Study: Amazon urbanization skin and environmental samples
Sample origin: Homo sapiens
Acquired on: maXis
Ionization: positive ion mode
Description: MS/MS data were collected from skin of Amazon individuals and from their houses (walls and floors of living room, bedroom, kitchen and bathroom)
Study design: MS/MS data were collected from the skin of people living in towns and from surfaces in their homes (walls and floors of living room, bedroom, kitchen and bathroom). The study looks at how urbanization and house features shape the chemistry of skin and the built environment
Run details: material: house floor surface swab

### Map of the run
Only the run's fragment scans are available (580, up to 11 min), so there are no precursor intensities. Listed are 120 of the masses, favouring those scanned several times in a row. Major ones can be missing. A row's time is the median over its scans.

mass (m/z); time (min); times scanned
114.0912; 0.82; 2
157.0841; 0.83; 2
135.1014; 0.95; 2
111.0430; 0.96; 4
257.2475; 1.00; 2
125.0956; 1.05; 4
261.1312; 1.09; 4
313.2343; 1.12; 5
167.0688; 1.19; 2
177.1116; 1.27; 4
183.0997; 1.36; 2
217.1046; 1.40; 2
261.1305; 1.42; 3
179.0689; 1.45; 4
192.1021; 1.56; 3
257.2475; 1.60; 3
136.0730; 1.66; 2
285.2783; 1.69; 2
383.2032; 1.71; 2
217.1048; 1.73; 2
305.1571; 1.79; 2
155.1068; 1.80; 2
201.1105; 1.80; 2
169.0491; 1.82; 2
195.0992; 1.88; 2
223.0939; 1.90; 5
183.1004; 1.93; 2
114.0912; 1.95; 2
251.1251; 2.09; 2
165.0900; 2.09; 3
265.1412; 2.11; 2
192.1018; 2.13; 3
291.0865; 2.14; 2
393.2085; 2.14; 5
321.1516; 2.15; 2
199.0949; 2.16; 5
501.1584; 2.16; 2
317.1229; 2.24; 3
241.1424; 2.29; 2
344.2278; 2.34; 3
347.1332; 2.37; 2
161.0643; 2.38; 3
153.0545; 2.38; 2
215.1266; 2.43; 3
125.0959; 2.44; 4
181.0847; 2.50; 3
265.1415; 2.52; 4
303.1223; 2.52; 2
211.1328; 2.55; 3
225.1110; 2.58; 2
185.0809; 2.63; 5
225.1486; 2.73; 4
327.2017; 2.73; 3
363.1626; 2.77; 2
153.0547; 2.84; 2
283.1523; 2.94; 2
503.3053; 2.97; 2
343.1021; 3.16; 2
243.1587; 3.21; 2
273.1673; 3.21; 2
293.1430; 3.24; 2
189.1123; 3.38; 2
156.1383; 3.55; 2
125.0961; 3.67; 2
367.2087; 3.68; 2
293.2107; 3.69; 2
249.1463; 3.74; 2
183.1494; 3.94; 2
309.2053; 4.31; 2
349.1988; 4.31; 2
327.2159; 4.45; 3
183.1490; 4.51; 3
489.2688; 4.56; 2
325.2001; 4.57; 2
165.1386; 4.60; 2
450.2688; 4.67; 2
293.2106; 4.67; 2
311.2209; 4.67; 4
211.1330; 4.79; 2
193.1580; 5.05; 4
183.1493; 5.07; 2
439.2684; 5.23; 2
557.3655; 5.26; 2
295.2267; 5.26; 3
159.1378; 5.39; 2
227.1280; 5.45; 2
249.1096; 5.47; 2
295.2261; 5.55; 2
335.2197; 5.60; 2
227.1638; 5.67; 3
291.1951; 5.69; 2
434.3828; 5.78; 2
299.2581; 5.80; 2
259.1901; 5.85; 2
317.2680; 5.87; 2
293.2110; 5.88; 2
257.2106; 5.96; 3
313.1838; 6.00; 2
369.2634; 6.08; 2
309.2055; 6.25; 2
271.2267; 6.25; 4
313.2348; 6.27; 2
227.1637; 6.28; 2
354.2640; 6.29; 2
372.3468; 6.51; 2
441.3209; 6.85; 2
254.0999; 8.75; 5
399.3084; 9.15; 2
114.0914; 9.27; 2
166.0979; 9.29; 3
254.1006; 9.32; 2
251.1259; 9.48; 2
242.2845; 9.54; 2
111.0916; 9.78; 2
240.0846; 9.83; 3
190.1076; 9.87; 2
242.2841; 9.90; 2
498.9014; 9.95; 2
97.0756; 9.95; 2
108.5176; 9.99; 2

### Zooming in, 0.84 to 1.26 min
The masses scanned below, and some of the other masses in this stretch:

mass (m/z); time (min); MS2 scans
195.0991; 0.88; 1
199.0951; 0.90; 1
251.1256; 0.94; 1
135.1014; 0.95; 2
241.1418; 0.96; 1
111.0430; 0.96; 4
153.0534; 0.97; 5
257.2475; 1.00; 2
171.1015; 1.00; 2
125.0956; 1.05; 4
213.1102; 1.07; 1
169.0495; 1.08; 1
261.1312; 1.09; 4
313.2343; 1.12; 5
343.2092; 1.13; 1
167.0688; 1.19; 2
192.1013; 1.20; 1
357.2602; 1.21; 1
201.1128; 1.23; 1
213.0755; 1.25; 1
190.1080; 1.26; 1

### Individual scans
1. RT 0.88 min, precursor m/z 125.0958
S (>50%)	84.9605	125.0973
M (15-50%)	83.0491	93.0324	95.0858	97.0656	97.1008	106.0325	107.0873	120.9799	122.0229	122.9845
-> Mass differences fit CO to 97.1008, C2H4 to 97.0656, CH2O to 95.0858, C3H6 to 83.0491. Assigned ions: 97.1008 C7H13+, 95.0858 C7H11+. Tentative composition C8H13O+.

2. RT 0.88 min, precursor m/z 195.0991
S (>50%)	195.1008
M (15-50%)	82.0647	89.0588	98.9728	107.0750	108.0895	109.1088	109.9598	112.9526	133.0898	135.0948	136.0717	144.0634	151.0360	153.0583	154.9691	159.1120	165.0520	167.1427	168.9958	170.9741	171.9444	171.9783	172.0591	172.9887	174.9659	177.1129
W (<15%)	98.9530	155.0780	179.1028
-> Low-mass fragments fit 89.0588 C4H9O2+. Commonly read as 89.0588 (polyethylene glycol unit), though other structures fit. Formula: undetermined. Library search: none.

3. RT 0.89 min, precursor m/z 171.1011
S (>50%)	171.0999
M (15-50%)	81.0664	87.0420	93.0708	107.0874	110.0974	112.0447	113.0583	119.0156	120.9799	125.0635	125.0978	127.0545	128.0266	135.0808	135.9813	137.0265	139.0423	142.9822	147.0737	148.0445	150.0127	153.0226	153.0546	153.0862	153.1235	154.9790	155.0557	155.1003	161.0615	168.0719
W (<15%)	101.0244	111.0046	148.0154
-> Mass differences fit 2 H2O to 135.0808. Low-mass fragments fit 110.0974 C7H12N+, 93.0708 C7H9+. Formula: undetermined. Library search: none.

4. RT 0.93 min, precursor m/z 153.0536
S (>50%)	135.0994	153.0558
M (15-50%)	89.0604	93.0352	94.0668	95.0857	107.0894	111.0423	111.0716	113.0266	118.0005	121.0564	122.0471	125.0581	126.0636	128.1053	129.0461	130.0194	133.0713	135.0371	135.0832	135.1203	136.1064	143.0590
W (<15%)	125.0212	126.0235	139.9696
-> Mass differences fit CO to 125.0581, C2H4 to 125.0212, C2H2O to 111.0423. Low-mass fragments fit 89.0604 C4H9O2+. Commonly read as 89.0604 (polyethylene glycol unit), though other structures fit. Formula: undetermined. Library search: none.

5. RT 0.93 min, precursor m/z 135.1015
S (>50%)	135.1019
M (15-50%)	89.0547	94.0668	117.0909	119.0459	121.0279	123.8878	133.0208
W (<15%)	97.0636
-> Mass differences fit H2O to 117.0909. Ion C6H15O3+, likely [M+H]+ of C6H14O3; structure open.

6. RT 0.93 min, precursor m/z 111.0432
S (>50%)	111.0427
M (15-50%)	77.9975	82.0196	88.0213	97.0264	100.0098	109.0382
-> Tentative composition C6H7O2+. A better scan would help confirm this.

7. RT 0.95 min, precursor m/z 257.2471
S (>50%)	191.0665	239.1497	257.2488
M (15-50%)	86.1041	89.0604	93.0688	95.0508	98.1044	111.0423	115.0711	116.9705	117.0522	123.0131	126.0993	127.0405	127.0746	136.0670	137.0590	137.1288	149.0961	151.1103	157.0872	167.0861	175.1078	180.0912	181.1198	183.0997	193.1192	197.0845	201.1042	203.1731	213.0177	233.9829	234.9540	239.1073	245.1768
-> Tentative composition C16H33O2+. Much of the strong signal is not assigned to this ion.

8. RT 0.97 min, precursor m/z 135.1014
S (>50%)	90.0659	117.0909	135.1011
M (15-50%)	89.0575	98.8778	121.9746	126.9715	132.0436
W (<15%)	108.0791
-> Mass differences fit H2O to 117.0909. Ion C6H15O3+, likely [M+H]+ of C6H14O3; structure open.

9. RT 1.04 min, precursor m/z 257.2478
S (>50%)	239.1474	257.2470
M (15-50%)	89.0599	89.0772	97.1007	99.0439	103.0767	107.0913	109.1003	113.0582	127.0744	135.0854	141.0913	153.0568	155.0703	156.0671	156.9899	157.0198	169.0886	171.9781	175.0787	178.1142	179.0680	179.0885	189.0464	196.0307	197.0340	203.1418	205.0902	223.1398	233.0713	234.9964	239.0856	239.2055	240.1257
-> Tentative composition C16H33O2+. Much of the strong signal is not assigned to this ion.

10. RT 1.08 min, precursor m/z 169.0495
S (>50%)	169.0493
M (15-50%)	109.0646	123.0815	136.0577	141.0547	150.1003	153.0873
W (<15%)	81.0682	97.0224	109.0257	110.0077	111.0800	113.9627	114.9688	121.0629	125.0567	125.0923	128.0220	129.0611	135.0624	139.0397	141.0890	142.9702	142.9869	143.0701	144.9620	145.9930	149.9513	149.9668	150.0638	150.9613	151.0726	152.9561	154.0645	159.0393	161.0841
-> Mass differences fit CO to 141.0547, CH2O to 139.0397. Tentative composition C8H9O4+.

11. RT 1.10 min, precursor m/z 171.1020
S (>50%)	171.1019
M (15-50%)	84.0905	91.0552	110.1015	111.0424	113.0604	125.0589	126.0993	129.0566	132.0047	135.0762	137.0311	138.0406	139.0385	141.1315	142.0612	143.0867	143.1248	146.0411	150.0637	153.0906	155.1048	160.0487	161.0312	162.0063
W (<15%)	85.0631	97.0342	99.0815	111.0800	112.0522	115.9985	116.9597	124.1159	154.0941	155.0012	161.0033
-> Mass differences fit H2O to 153.0906, C2H6O to 125.0589, C2H4O2 to 111.0800. Composition C9H15O3+; not identified further. Much of the strong signal is not assigned to this ion.

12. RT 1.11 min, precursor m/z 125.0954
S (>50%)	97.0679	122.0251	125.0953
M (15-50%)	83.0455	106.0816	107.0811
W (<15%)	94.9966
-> Tentative composition C8H13O+.

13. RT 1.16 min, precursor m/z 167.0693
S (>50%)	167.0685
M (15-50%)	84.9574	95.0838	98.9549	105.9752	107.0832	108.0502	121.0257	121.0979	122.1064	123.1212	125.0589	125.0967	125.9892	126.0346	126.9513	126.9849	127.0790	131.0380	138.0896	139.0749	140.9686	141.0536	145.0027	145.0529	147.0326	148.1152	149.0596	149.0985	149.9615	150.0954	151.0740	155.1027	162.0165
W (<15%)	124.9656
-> Mass differences fit H2O to 149.0596, CO to 139.0749, C2H2O to 125.0589. Formula: undetermined. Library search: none.

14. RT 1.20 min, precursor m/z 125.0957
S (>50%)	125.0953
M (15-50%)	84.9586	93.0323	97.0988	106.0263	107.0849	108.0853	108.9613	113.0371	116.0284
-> Mass differences fit H2O to 107.0849. Tentative composition C8H13O+.

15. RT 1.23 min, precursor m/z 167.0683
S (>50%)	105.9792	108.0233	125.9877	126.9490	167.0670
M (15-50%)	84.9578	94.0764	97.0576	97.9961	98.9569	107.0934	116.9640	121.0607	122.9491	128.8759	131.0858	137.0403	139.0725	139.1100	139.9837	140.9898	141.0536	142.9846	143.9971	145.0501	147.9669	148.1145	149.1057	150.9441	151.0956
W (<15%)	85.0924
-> Mass differences fit CO to 139.0725. Formula: undetermined. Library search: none.

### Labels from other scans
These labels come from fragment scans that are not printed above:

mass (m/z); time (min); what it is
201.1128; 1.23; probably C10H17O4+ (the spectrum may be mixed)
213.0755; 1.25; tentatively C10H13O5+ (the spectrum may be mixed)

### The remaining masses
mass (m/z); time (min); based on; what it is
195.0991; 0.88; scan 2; not assigned
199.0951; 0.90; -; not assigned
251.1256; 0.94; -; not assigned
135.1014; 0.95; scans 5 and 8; probably C6H14O3 [M+H]+
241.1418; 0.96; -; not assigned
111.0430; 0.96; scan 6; tentatively C6H7O2+
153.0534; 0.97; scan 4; not assigned
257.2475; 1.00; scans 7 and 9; tentatively C16H33O2+ (the spectrum may be mixed)
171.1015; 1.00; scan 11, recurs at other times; probably C9H15O3+ (the spectrum may be mixed) (perhaps background, or a peak's tail)
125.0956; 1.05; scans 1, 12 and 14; tentatively C8H13O+
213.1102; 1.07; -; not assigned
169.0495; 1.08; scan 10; tentatively C8H9O4+
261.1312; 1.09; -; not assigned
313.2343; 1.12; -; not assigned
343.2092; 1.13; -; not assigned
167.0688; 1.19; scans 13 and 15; not assigned
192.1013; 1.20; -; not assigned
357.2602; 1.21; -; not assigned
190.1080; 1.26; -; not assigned